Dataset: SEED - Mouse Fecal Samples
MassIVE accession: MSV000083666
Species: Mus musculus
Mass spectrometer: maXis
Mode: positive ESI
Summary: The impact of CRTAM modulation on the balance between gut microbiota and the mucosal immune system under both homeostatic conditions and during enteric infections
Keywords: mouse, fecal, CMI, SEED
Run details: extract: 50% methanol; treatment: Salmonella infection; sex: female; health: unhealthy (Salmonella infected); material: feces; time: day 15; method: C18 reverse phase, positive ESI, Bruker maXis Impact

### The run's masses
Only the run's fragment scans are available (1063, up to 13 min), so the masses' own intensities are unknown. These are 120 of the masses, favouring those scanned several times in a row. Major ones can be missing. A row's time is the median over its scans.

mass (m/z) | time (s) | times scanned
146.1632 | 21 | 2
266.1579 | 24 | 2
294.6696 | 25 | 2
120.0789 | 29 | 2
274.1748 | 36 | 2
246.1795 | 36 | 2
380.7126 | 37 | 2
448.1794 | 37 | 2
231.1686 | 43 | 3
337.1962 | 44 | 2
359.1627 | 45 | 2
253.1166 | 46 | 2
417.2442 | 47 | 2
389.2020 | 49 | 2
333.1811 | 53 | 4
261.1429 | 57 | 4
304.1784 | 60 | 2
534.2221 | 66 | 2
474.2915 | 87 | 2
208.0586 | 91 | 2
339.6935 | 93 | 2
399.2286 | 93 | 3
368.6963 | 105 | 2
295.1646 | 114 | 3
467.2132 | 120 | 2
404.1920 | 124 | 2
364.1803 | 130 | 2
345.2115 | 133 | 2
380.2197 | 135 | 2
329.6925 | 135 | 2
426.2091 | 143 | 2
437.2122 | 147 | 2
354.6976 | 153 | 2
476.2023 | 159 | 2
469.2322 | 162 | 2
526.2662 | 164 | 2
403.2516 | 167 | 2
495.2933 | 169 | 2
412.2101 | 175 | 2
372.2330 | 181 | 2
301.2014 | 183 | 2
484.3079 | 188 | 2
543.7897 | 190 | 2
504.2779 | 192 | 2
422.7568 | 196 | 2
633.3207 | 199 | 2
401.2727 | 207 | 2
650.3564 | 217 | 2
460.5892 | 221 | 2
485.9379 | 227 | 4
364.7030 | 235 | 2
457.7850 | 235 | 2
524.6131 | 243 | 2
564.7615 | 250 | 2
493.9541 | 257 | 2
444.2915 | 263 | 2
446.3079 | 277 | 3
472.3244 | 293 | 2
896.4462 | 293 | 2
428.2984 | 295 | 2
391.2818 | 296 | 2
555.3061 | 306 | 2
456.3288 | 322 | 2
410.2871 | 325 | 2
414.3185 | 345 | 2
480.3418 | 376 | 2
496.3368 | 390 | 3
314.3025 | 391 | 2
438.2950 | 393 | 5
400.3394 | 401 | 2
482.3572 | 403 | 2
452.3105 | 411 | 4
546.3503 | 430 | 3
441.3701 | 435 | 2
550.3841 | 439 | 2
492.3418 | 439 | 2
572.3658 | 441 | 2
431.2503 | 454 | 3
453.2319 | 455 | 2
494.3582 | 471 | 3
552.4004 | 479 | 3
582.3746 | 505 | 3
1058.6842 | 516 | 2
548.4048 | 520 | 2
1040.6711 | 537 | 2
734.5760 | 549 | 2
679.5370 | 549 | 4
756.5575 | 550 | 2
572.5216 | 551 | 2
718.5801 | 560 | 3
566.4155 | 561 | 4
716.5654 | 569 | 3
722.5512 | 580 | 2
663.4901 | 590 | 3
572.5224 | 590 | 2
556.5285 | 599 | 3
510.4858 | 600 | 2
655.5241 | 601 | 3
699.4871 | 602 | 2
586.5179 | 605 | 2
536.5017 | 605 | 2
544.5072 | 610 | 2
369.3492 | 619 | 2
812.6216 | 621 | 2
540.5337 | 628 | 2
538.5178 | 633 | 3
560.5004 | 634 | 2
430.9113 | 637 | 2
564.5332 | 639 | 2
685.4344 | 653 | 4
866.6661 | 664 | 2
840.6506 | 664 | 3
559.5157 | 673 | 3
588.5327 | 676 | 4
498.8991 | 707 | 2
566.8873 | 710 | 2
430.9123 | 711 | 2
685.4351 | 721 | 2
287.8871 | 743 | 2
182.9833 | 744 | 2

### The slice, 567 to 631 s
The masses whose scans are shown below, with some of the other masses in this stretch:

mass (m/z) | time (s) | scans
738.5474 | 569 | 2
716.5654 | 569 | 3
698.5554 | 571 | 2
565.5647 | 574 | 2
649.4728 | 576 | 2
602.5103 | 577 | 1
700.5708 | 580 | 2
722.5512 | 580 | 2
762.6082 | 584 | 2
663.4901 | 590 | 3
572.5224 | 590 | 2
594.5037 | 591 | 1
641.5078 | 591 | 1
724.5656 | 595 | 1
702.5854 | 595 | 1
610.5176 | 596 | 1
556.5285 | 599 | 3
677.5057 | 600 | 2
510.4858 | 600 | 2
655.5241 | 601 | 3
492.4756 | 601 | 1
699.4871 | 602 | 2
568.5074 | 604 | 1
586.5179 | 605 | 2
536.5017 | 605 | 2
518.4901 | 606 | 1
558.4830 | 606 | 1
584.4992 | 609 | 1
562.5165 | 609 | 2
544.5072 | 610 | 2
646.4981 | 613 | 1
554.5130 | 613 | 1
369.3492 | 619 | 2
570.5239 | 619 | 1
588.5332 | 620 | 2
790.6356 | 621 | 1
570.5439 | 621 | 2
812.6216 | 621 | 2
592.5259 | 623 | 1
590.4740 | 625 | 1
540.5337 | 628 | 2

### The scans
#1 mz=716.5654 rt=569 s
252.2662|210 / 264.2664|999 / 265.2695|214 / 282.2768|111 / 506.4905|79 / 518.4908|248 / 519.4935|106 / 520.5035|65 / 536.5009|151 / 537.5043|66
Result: C40H78NO9+; most likely C40H77NO9 as [M+H]+. No structure assigned.
Peak assignments: 536.5009: C34H66NO3+; 520.5035: C34H66NO2+; 518.4908: C34H64NO2+; 506.4905: C33H64NO2+; 282.2768: C18H36NO+; 264.2664: C18H34N+; 252.2662: C17H34N+

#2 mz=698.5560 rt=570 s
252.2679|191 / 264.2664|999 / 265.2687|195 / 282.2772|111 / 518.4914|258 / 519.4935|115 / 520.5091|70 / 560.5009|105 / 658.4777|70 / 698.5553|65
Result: Appears at about the same time as scan 1, and together they fit one molecule, C40H77NO9, as [M+H]+ there and [M+H-H2O]+ here. Going by this scan only: The fragments point to hexosylceramide: HexCer 18:1;O2/16:1, C40H75NO8, [M+H]+.
Peak assignments: 698.5553: precursor; 560.5009: C36H66NO3+; 520.5091: C34H66NO2+; 518.4914: C34H64NO2+; 282.2772: C18H36NO+; 264.2664: C18H34N+; 252.2679: C17H34N+

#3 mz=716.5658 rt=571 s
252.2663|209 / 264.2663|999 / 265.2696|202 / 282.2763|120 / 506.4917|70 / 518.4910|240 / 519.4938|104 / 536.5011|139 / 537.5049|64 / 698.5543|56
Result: C40H78NO9+; most likely C40H77NO9 as [M+H]+. No structure assigned.
Peak assignments: 698.5543: C40H76NO8+ (H2O lost); 536.5011: C34H66NO3+; 518.4910: C34H64NO2+; 506.4917: C33H64NO2+; 282.2763: C18H36NO+; 264.2663: C18H34N+; 252.2663: C17H34N+

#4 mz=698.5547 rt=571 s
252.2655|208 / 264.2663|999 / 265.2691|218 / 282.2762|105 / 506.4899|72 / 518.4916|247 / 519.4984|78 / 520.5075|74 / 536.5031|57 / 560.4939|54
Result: Comes out with scan 1, and together they fit one molecule, C40H77NO9, as [M+H]+ there and [M+H-H2O]+ here. Without that clue: Level 3: HexCer 18:1;O2/16:1 | C40H75NO8 | [M+H]+.
Peak assignments: 560.4939: C36H66NO3+; 536.5031: C34H66NO3+; 520.5075: C34H66NO2+; 518.4916: C34H64NO2+; 506.4899: C33H64NO2+; 282.2762: C18H36NO+; 264.2663: C18H34N+; 252.2655: C17H34N+

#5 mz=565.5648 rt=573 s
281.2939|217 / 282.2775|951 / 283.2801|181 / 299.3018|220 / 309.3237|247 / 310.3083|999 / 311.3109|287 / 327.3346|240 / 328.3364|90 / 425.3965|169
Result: [M+H]+ of C36H72N2O2; probably N-[2-(hexadecanoylamino)ethyl]octadecanamide, CCCCCCCCCCCCCCCCCC(=O)NCCNC(=O)CCCCCCCCCCCCCCC or a near isomer.
Peak assignments: 327.3346: C20H43N2O+; 310.3083: C20H40NO+; 309.3237: C20H41N2+; 299.3018: C18H39N2O+; 282.2775: C18H36NO+; 281.2939: C18H37N2+

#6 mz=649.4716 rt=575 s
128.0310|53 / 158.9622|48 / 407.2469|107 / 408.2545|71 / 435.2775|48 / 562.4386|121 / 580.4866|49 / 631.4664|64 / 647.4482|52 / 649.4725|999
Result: C35H66N2NaO7+; most likely C35H66N2O7 as [M+Na]+. No structure assigned. Likely class: Carboxylic acids and derivatives. This scan alone may not settle the call.
Peak assignments: 649.4725: precursor; 631.4664: C35H64N2NaO6+ (H2O lost); 580.4866: C35H66NO5+ (NNaO2 lost); 435.2775: C22H40N2NaO5+; 407.2469: C20H36N2NaO5+; 128.0310: C3H7NNaO3+
Structure candidates for C35H66N2O7 [M+Na]+, most likely first: CCCCCCCCCCCCCCC(=O)OC(CCCCCCC)CCCCCCC(=O)NCC(=O)NC(CO)C(=O)O, p=8%; CC(C)CCCCCCCCCCCC(=O)OC(CCCCCCCCCC(C)C)CC(=O)NCC(=O)NC(CO)C(=O)O (in silico), p=6%; NAGlySer 14:0/16:0, CCCCCCCCCCCCCC(=O)OC(CCCCCCCC)CCCCCCC(=O)NCC(=O)NC(CO)C(=O)O, p=6%; CC(C)CCCCCCCCCCC(=O)OC(CCCCCCCCCCC(C)C)CC(=O)NCC(=O)NC(CO)C(=O)O (in silico), p=4%; not listed, p=76%

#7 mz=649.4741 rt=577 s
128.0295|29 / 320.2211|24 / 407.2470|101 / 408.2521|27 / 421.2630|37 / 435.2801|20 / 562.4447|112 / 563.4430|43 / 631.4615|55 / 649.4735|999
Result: C35H66N2NaO7+; most likely C35H66N2O7 as [M+Na]+. No structure assigned.
Peak assignments: 649.4735: precursor; 631.4615: C35H64N2NaO6+ (H2O lost); 563.4430: C33H59N2O5+; 435.2801: C22H40N2NaO5+; 421.2630: C21H38N2NaO5+; 407.2470: C20H36N2NaO5+; 320.2211: C19H30NO3+; 128.0295: C3H7NNaO3+
Structure candidates for C35H66N2O7 [M+Na]+, most likely first: CCCCCCCCCCCCCCC(=O)OC(CCCCCCC)CCCCCCC(=O)NCC(=O)NC(CO)C(=O)O, p=9%; CC(C)CCCCCCCCCCCC(=O)OC(CCCCCCCCCC(C)C)CC(=O)NCC(=O)NC(CO)C(=O)O (in silico), p=7%; NAGlySer 14:0/16:0, CCCCCCCCCCCCCC(=O)OC(CCCCCCCC)CCCCCCC(=O)NCC(=O)NC(CO)C(=O)O, p=7%; CC(C)CCCCCCCCCCC(=O)OC(CCCCCCCCCCC(C)C)CC(=O)NCC(=O)NC(CO)C(=O)O (in silico), p=5%; not listed, p=72%

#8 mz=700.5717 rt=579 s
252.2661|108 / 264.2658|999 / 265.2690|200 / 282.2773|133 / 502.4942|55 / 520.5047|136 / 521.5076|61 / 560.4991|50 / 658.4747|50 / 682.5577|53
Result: Fragments are those of a hexosylceramide. Mass fits HexCer 18:1;O2/16:0, C40H77NO8, as [M+H]+. Double-bond positions are not determined.
Peak assignments: 682.5577: C40H76NO7+ (H2O lost); 520.5047: C34H66NO2+; 502.4942: C34H64NO+; 282.2773: C18H36NO+; 264.2658: C18H34N+; 252.2661: C17H34N+

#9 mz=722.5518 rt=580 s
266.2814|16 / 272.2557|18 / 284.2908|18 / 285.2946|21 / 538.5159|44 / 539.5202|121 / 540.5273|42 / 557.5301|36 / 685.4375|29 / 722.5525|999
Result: Comes out with scan 8, and together they fit one molecule, C40H77NO8, as [M+H]+ there and [M+Na]+ here. Without that clue: Tentative composition C42H76NO8+.
Peak assignments: 722.5525: precursor; 557.5301: C38H69O2+; 540.5273: C34H70NO3+; 538.5159: C34H68NO3+; 284.2908: C18H38NO+; 272.2557: C16H34NO2+; 266.2814: C18H36N+

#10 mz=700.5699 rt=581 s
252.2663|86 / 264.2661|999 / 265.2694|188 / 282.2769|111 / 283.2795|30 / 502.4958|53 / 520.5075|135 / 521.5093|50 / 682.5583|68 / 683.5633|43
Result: Lipid: HexCer 18:1;O2/16:0 (C40H77NO8, [M+H]+).
Peak assignments: 682.5583: C40H76NO7+ (H2O lost); 520.5075: C34H66NO2+; 502.4958: C34H64NO+; 282.2769: C18H36NO+; 264.2661: C18H34N+; 252.2663: C17H34N+

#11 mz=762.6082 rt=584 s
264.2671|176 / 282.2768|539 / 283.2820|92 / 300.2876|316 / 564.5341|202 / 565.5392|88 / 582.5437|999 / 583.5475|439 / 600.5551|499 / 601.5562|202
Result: C42H84NO10+; most likely C42H83NO10 as [M+H]+. No structure assigned. This scan alone may not settle the call.
Peak assignments: 600.5551: C36H74NO5+; 582.5437: C36H72NO4+; 564.5341: C36H70NO3+; 300.2876: C18H38NO2+; 282.2768: C18H36NO+; 264.2671: C18H34N+

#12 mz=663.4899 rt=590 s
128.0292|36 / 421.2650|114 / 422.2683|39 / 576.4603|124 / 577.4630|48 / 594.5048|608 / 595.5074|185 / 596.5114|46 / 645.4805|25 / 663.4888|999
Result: [M+Na]+ of C36H68N2O7; a weak lead is Topostin D (D640), CCCCCCCCCCCCCC(CC(=O)NCC(=O)NC(CO)C(=O)O)OC(=O)CCCCCCCCCCCC(C)C or something close to it.
Peak assignments: 645.4805: C36H66N2NaO6+ (H2O lost); 594.5048: C36H68NO5+ (NNaO2 lost); 421.2650: C21H38N2NaO5+; 128.0292: C3H7NNaO3+

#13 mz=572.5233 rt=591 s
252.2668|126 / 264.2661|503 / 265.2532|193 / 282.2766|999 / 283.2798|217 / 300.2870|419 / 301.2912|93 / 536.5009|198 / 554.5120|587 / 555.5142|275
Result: C34H70NO5+; most likely C34H69NO5 as [M+H]+. No structure assigned.
Peak assignments: 554.5120: C34H68NO4+ (H2O lost); 536.5009: C34H66NO3+ (2 H2O lost); 300.2870: C18H38NO2+; 282.2766: C18H36NO+; 265.2532: C18H33O+; 264.2661: C18H34N+; 252.2668: C17H34N+

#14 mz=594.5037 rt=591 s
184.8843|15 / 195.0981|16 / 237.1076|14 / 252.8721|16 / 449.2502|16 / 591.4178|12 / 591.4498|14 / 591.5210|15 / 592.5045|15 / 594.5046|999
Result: Elutes with scan 13, and together they fit one molecule, C34H69NO5, as [M+H]+ there and [M+Na]+ here. So this ion is probably C34H69NNaO5+.

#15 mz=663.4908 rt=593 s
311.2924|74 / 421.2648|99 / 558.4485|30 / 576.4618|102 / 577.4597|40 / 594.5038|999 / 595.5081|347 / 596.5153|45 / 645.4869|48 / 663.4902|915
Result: [M+Na]+ of C36H68N2O7; a weak lead is Topostin D (D640), CCCCCCCCCCCCCC(CC(=O)NCC(=O)NC(CO)C(=O)O)OC(=O)CCCCCCCCCCCC(C)C or something close to it.
Peak assignments: 663.4902: precursor; 594.5038: C36H68NO5+ (NNaO2 lost); 421.2648: C21H38N2NaO5+; 311.2924: C20H39O2+

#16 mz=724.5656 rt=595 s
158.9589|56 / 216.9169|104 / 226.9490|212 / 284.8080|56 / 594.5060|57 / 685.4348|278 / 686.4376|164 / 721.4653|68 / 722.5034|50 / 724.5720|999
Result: Tentative composition C40H79NNaO8+. This ion alone may not settle the call.

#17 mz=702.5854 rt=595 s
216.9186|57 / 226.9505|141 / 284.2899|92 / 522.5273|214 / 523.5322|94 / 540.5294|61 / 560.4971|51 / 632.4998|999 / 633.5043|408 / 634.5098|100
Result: Probably HexCer 34:0;O2, C40H79NO8, as [M+H]+.
Peak assignments: 632.4998: C35H70NO8+ (C5H10 lost); 540.5294: C34H70NO3+; 284.2899: C18H38NO+

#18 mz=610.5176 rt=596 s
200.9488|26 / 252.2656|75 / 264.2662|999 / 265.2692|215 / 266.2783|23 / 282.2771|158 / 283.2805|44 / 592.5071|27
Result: Probably Cer 40:7;O2, C40H67NO3, as [M+H]+.
Peak assignments: 282.2771: C18H36NO+; 264.2662: C18H34N+; 252.2656: C17H34N+

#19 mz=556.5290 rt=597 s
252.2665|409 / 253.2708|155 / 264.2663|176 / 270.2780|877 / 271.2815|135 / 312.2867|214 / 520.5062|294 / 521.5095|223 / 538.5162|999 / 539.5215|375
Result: C34H70NO4+; most likely C34H69NO4 as [M+H]+. No structure assigned.
Peak assignments: 538.5162: C34H68NO3+ (H2O lost); 520.5062: C34H66NO2+ (2 H2O lost); 312.2867: C19H38NO2+; 270.2780: C17H36NO+; 264.2663: C18H34N+; 252.2665: C17H34N+

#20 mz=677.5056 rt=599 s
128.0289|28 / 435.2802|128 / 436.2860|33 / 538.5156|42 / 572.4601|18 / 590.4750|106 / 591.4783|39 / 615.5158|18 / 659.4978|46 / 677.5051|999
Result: C37H70N2NaO7+; most likely C37H70N2O7 as [M+Na]+. No structure assigned.
Peak assignments: 677.5051: precursor; 659.4978: C37H68N2NaO6+ (H2O lost); 538.5156: C34H68NO3+; 435.2802: C22H40N2NaO5+
Structure candidates for C37H70N2O7 [M+Na]+, most likely first: CC(C)CCCCCCCCCCCC(=O)OC(CCCCCCCCCCCC(C)C)CC(=O)NCC(=O)NC(CO)C(=O)O, p=48%; NAGlySer 15:0/17:0, CCCCCCCCCCCCCCC(=O)OC(CCCCCCCC)CCCCCCCC(=O)NCC(=O)NC(CO)C(=O)O, p=7%; CCCC(C)CCCCCCCCCC(CC(=O)NCC(=O)NC(CO)C(=O)O)OC(=O)CCCCCCCCCCCC(C)C, p=5%; not listed, p=40%

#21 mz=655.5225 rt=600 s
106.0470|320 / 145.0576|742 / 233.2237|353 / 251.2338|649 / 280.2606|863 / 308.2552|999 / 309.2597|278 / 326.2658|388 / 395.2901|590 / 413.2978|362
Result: Comes out with scan 20, and together they fit one molecule, C37H70N2O7, as [M+Na]+ there and [M+H]+ here. The ion is then C37H71N2O7+.
Peak assignments: 413.2978: C22H41N2O5+; 395.2901: C22H39N2O4+; 326.2658: C19H36NO3+; 308.2552: C19H34NO2+; 280.2606: C18H34NO+; 251.2338: C17H31O+; 233.2237: C17H29+
Structure candidates for C37H70N2O7 [M+H]+, most likely first: CC(C)CCCCCCCCCCCC(=O)OC(CCCCCCCCCCCC(C)C)CC(=O)NCC(=O)NC(CO)C(=O)O, p=49%; NAGlySer 15:0/17:0, CCCCCCCCCCCCCCC(=O)OC(CCCCCCCC)CCCCCCCC(=O)NCC(=O)NC(CO)C(=O)O, p=5%; not listed, p=46%

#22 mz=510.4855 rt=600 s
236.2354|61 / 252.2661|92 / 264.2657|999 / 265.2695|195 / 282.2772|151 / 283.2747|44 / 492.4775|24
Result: Fragments are those of a ceramide. Mass fits Cer 18:1;O2/14:0, C32H63NO3, as [M+H]+.
Peak assignments: 282.2772: C18H36NO+; 264.2657: C18H34N+; 252.2661: C17H34N+; 236.2354: C16H30N+

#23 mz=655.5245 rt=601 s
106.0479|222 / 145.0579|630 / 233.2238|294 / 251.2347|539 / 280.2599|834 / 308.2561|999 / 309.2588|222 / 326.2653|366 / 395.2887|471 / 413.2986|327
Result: Elutes with scan 20, and the two masses fit one molecule, C37H70N2O7, as [M+Na]+ there and [M+H]+ here. So this ion is probably C37H71N2O7+.
Peak assignments: 413.2986: C22H41N2O5+; 395.2887: C22H39N2O4+; 326.2653: C19H36NO3+; 308.2561: C19H34NO2+; 280.2599: C18H34NO+; 251.2347: C17H31O+; 233.2238: C17H29+; 145.0579: C5H9N2O3+; 106.0479: C3H8NO3+
Structure candidates for C37H70N2O7 [M+H]+, most likely first: CC(C)CCCCCCCCCCCC(=O)OC(CCCCCCCCCCCC(C)C)CC(=O)NCC(=O)NC(CO)C(=O)O, p=49%; NAGlySer 15:0/17:0, CCCCCCCCCCCCCCC(=O)OC(CCCCCCCC)CCCCCCCC(=O)NCC(=O)NC(CO)C(=O)O, p=5%; not listed, p=46%

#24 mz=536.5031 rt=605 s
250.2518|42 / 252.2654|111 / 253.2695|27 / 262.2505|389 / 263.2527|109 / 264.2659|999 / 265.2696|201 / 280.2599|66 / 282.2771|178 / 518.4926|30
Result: Level 3: Cer 34:2;O2 | C34H65NO3 | [M+H]+.
Peak assignments: 282.2771: C18H36NO+; 280.2599: C18H34NO+; 264.2659: C18H34N+; 262.2505: C18H32N+; 252.2654: C17H34N+; 250.2518: C17H32N+

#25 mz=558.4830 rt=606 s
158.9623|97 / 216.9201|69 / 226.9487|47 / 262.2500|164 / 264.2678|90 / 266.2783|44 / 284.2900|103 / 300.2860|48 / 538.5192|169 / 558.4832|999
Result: Appears at about the same time as scan 24, and the two masses fit one molecule, C34H65NO3, as [M+H]+ there and [M+Na]+ here. The ion is then C34H65NNaO3+.

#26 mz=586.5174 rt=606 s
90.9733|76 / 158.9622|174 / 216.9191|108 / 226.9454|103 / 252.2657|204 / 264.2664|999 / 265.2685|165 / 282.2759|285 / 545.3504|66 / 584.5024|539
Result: C38H68NO3+; most likely C38H67NO3 as [M+H]+. No structure assigned.
Peak assignments: 282.2759: C18H36NO+; 264.2664: C18H34N+; 252.2657: C17H34N+

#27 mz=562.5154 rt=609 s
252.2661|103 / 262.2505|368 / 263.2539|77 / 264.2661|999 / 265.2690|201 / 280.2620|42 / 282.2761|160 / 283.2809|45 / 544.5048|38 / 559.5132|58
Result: Level 3: Cer 36:3;O2 | C36H67NO3 | [M+H]+.
Peak assignments: 282.2761: C18H36NO+; 280.2620: C18H34NO+; 264.2661: C18H34N+; 262.2505: C18H32N+; 252.2661: C17H34N+

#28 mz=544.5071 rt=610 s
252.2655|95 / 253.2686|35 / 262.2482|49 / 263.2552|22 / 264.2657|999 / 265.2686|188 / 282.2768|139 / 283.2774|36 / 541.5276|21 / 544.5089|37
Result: Comes out with scan 27, and together they fit one molecule, C36H67NO3, as [M+H]+ there and [M+H-H2O]+ here. Cer 18:1;O2/18:2, C36H67NO3, [M+H-H2O]+; ceramide by its class-specific fragments.
Peak assignments: 544.5089: precursor; 282.2768: C18H36NO+; 264.2657: C18H34N+; 262.2482: C18H32N+; 252.2655: C17H34N+

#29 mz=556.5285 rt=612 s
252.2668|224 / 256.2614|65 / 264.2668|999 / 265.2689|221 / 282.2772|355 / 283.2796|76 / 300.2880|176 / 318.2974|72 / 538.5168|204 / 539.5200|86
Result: Tentatively the lipid Cer 34:0;O3 (C34H69NO4, [M+H]+).
Peak assignments: 538.5168: C34H68NO3+ (H2O lost); 318.2974: C18H40NO3+; 300.2880: C18H38NO2+; 282.2772: C18H36NO+; 264.2668: C18H34N+; 256.2614: C16H34NO+; 252.2668: C17H34N+

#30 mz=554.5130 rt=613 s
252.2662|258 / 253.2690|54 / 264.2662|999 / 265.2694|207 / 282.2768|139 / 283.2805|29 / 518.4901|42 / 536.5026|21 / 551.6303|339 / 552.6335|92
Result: Tentatively the lipid Cer 34:1;O3 (C34H67NO4, [M+H]+).
Peak assignments: 518.4901: C34H64NO2+ (2 H2O lost); 282.2768: C18H36NO+; 264.2662: C18H34N+; 252.2662: C17H34N+

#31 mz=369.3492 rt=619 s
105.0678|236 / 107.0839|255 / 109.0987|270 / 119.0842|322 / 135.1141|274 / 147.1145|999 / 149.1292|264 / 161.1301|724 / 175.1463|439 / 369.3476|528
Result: Composition C27H45+; not identified further. Possibly formed in the source.
Peak assignments: 369.3476: precursor; 175.1463: C13H19+; 161.1301: C12H17+; 147.1145: C11H15+; 135.1141: C10H15+; 119.0842: C9H11+; 109.0987: C8H13+; 107.0839: C8H11+; 105.0678: C8H9+

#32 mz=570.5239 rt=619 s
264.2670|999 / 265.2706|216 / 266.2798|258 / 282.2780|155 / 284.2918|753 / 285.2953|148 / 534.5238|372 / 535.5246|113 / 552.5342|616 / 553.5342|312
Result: Tentative composition C38H68NO2+. This ion alone may not settle the call.
Peak assignments: 284.2918: C18H38NO+; 282.2780: C18H36NO+; 266.2798: C18H36N+; 264.2670: C18H34N+

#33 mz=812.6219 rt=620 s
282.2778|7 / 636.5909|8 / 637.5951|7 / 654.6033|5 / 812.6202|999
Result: Probably HexCer 38:0;O4, C44H87NO10, as [M+Na]+. This ion alone may not settle the call.
Peak assignments: 812.6202: precursor; 282.2778: C18H36NO+

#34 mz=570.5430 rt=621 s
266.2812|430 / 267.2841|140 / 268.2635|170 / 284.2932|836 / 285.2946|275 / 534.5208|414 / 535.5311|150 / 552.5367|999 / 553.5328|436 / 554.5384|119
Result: Tentatively the lipid Cer 35:0;O3 (C35H71NO4, [M+H]+).
Peak assignments: 552.5367: C35H70NO3+ (H2O lost); 534.5208: C35H68NO2+ (2 H2O lost); 284.2932: C18H38NO+; 268.2635: C17H34NO+; 266.2812: C18H36N+

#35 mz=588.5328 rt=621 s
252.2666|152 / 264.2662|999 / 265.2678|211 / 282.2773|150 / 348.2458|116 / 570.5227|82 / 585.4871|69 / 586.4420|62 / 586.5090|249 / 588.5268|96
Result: C38H70NO3+; most likely C38H69NO3 as [M+H]+. No structure assigned.
Peak assignments: 588.5268: precursor; 570.5227: C38H68NO2+ (H2O lost); 282.2773: C18H36NO+; 264.2662: C18H34N+; 252.2666: C17H34N+

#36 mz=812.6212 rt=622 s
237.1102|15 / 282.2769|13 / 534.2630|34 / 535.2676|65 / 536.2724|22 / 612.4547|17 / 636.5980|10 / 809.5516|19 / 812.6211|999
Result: Composition C44H87NNaO10+; not identified further. This ion alone may not settle the call.

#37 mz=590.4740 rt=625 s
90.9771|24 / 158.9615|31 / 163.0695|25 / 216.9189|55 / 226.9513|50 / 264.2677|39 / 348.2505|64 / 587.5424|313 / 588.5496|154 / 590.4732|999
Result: Tentative composition C34H65NNaO5+.

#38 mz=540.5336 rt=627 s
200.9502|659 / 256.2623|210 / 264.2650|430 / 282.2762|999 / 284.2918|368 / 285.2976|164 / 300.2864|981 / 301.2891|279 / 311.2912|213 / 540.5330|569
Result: C34H70NO3+; most likely C34H69NO3 as [M+H]+. No structure assigned.
Peak assignments: 540.5330: precursor; 311.2912: C20H39O2+; 300.2864: C18H38NO2+; 284.2918: C18H38NO+; 282.2762: C18H36NO+; 264.2650: C18H34N+; 256.2623: C16H34NO+

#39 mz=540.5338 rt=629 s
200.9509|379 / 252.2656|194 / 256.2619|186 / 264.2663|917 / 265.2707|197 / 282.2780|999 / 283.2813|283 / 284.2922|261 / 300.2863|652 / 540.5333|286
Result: C34H70NO3+; most likely C34H69NO3 as [M+H]+. No structure assigned.
Peak assignments: 540.5333: precursor; 300.2863: C18H38NO2+; 284.2922: C18H38NO+; 282.2780: C18H36NO+; 264.2663: C18H34N+; 256.2619: C16H34NO+; 252.2656: C17H34N+

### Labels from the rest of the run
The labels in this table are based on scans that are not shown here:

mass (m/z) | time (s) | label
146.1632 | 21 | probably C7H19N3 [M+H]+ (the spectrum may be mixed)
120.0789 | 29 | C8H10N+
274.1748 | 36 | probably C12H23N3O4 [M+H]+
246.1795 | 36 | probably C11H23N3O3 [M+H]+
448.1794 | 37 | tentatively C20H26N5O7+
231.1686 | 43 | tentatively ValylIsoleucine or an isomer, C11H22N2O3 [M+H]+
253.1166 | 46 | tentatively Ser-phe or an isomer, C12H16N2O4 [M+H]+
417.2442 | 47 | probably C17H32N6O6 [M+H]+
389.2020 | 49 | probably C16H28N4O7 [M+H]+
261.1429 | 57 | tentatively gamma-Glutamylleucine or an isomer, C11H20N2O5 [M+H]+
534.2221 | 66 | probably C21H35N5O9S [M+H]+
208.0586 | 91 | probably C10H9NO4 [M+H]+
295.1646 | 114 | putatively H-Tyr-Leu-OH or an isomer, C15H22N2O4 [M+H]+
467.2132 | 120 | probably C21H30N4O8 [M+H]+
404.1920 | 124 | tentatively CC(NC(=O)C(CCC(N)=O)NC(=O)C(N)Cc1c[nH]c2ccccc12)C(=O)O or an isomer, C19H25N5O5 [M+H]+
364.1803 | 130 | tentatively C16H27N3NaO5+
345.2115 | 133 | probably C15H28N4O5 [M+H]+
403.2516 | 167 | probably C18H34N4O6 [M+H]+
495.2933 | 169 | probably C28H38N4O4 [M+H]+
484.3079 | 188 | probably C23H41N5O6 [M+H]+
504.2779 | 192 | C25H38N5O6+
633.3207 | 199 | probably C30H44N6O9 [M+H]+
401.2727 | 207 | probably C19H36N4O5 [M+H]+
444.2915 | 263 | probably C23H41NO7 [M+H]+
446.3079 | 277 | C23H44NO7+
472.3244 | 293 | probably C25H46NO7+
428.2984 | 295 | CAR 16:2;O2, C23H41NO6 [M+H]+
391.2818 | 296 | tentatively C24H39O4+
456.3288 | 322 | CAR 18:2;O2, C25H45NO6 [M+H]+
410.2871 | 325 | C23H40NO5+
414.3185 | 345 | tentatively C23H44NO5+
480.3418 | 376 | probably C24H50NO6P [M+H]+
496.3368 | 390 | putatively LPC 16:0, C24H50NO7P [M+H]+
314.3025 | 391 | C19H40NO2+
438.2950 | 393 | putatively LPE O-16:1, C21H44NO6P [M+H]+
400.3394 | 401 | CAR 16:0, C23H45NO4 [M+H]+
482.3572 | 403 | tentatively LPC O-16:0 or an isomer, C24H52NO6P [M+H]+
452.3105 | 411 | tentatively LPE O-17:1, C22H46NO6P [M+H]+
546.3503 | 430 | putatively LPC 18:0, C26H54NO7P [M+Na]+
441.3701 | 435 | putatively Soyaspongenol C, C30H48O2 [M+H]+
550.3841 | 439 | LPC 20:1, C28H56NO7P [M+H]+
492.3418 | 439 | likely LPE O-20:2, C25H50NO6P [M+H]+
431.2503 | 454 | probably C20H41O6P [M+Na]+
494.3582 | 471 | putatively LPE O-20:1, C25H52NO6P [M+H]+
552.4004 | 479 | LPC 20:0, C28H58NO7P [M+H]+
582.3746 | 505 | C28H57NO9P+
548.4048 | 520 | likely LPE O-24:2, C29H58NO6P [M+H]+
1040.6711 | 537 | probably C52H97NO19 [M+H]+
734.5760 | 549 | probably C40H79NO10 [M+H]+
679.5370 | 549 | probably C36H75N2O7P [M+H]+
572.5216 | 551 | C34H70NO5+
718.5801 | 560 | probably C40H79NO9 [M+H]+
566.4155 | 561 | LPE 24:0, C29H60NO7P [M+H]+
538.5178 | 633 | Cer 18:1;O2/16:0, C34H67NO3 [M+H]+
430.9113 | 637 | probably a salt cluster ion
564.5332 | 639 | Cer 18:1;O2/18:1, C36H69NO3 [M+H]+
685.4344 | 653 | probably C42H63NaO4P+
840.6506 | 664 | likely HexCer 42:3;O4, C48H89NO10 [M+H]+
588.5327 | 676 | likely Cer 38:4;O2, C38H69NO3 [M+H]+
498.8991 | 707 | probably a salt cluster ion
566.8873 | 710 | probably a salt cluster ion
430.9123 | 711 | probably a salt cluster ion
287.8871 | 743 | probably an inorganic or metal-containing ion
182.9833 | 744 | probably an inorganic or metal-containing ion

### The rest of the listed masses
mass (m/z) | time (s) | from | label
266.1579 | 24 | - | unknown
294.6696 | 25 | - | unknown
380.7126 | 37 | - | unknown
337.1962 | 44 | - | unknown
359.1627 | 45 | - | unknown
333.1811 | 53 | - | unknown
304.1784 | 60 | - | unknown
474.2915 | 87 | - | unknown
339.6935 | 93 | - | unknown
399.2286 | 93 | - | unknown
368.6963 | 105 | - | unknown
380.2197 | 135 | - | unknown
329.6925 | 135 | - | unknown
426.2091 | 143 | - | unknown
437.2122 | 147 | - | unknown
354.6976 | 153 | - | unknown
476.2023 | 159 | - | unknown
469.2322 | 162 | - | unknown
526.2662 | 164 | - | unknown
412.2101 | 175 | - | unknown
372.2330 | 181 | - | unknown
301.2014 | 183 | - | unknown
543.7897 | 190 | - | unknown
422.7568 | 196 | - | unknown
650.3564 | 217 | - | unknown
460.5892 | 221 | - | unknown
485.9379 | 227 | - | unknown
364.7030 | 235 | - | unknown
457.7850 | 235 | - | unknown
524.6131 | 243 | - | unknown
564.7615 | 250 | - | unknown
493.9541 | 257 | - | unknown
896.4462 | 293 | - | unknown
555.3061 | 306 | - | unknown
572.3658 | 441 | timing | probably [M+Na]+ of the molecule that gives 550.3841 (LPC 20:1)
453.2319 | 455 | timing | probably [M+2Na-H]+ of the molecule that gives 431.2503 (C20H41O6P)
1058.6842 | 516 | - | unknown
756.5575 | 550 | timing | probably [M+Na]+ of the molecule that gives 734.5760 (C40H79NO10)
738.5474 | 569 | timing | probably [M+Na]+ of the molecule that gives 716.5654 (C40H77NO9)
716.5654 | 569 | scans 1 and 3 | probably C40H77NO9 [M+H]+
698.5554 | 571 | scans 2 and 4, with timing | HexCer 18:1;O2/16:1, C40H75NO8 [M+H]+, though it may just be [M+H-H2O]+ of the molecule that gives 716.5654 (C40H77NO9)
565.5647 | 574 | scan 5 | likely N-[2-(hexadecanoylamino)ethyl]octadecanamide or an isomer, C36H72N2O2 [M+H]+, usually a lab contaminant
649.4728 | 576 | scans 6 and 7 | probably C35H66N2O7 [M+Na]+
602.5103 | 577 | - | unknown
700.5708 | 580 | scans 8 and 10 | HexCer 18:1;O2/16:0, C40H77NO8 [M+H]+
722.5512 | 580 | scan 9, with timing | tentatively C42H76NO8+, though it may just be [M+Na]+ of the molecule that gives 700.5708 (HexCer 18:1;O2/16:0)
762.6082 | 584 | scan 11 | probably C42H83NO10 [M+H]+
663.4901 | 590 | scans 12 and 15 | tentatively Topostin D (D640) or an isomer, C36H68N2O7 [M+Na]+
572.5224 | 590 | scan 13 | probably C34H69NO5 [M+H]+
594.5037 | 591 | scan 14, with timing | probably [M+Na]+ of the molecule that gives 572.5224 (C34H69NO5)
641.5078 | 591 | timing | probably [M+H]+ of the molecule that gives 663.4901 (tentatively Topostin D (D640) or an isomer)
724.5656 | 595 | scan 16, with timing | probably [M+Na]+ of the molecule that gives 702.5854 (likely HexCer 34:0;O2)
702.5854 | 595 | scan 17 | likely HexCer 34:0;O2, C40H79NO8 [M+H]+
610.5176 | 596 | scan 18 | likely Cer 40:7;O2, C40H67NO3 [M+H]+
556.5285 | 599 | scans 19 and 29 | tentatively Cer 34:0;O3, C34H69NO4 [M+H]+
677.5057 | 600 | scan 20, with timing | probably [M+Na]+ of the molecule that gives 655.5241 (C37H70N2O7)
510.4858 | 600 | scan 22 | Cer 18:1;O2/14:0, C32H63NO3 [M+H]+
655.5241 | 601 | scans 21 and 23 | probably C37H70N2O7 [M+H]+
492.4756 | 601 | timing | probably [M+H-H2O]+ of the molecule that gives 510.4858 (Cer 18:1;O2/14:0)
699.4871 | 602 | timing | probably [M+2Na-H]+ of the molecule that gives 655.5241 (C37H70N2O7)
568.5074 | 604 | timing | probably [M+H-H2O]+ of the molecule that gives 586.5179 (C38H67NO3)
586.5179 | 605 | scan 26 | probably C38H67NO3 [M+H]+
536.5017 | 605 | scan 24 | Cer 34:2;O2, C34H65NO3 [M+H]+
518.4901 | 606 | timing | probably [M+H-H2O]+ of the molecule that gives 536.5017 (Cer 34:2;O2)
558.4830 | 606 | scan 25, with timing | probably [M+Na]+ of the molecule that gives 536.5017 (Cer 34:2;O2)
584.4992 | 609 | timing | probably [M+Na]+ of the molecule that gives 562.5165 (Cer 36:3;O2)
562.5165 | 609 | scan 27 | Cer 36:3;O2, C36H67NO3 [M+H]+
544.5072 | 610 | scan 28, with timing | probably [M+H-H2O]+ of the molecule that gives 562.5165 (Cer 36:3;O2)
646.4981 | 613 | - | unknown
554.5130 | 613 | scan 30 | tentatively Cer 34:1;O3, C34H67NO4 [M+H]+
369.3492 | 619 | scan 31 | C27H45+
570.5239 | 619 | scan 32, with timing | probably [M+H-H2O]+ of the molecule that gives 588.5332 (C38H69NO3)
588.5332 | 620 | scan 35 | probably C38H69NO3 [M+H]+
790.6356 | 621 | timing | probably [M+H]+ of the molecule that gives 812.6216 (likely HexCer 38:0;O4)
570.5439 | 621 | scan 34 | tentatively Cer 35:0;O3, C35H71NO4 [M+H]+
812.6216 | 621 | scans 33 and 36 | likely HexCer 38:0;O4, C44H87NO10 [M+Na]+
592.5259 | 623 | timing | probably [M+Na]+ of the molecule that gives 570.5439 (tentatively Cer 35:0;O3)
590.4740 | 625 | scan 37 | tentatively C34H65NNaO5+
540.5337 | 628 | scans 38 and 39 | probably C34H69NO3 [M+H]+
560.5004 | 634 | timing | probably [M+Na]+ of the molecule that gives 538.5178 (Cer 18:1;O2/16:0)
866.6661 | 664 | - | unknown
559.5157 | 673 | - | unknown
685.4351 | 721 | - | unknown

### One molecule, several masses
- At 439 s, 2 masses probably come from one molecule, LPC 20:1 (C28H56NO7P): 550.3841 [M+H]+ and 572.3658 [M+Na]+.
- At 454 s, 2 masses probably come from one molecule, C20H41O6P: 431.2503 [M+Na]+ and 453.2319 [M+2Na-H]+.
- At 549 s, 2 masses probably come from one molecule, C40H79NO10: 734.5760 [M+H]+ and 756.5575 [M+Na]+.
- At 569 s, 2 masses probably come from one molecule, C40H77NO9: 716.5654 [M+H]+ and 738.5474 [M+Na]+.
- At 590 s, 2 masses probably come from one molecule, tentatively Topostin D (D640) or an isomer (C36H68N2O7): 663.4901 [M+Na]+ and 641.5078 [M+H]+.
- At 590 s, 2 masses probably come from one molecule, C34H69NO5: 572.5224 [M+H]+ and 594.5037 [M+Na]+.
- At 595 s, 2 masses probably come from one molecule, likely HexCer 34:0;O2 (C40H79NO8): 702.5854 [M+H]+ and 724.5656 [M+Na]+.
- At 600 s, 2 masses probably come from one molecule, Cer 18:1;O2/14:0 (C32H63NO3): 510.4858 [M+H]+ and 492.4756 [M+H-H2O]+.
- At 601 s, 3 masses probably come from one molecule, C37H70N2O7: 655.5241 [M+H]+, 677.5057 [M+Na]+ and 699.4871 [M+2Na-H]+.
- At 605 s, 2 masses probably come from one molecule, C38H67NO3: 586.5179 [M+H]+ and 568.5074 [M+H-H2O]+.
- At 605 s, 3 masses probably come from one molecule, Cer 34:2;O2 (C34H65NO3): 536.5017 [M+H]+, 558.4830 [M+Na]+ and 518.4901 [M+H-H2O]+.
- At 609 s, 3 masses probably come from one molecule, Cer 36:3;O2 (C36H67NO3): 562.5165 [M+H]+, 584.4992 [M+Na]+ and 544.5072 [M+H-H2O]+.
- At 620 s, 2 masses probably come from one molecule, C38H69NO3: 588.5332 [M+H]+ and 570.5239 [M+H-H2O]+.
- At 621 s, 2 masses probably come from one molecule, tentatively Cer 35:0;O3 (C35H71NO4): 570.5439 [M+H]+ and 592.5259 [M+Na]+.
- At 621 s, 2 masses probably come from one molecule, likely HexCer 38:0;O4 (C44H87NO10): 812.6216 [M+Na]+ and 790.6356 [M+H]+.
- At 633 s, 2 masses probably come from one molecule, Cer 18:1;O2/16:0 (C34H67NO3): 538.5178 [M+H]+ and 560.5004 [M+Na]+.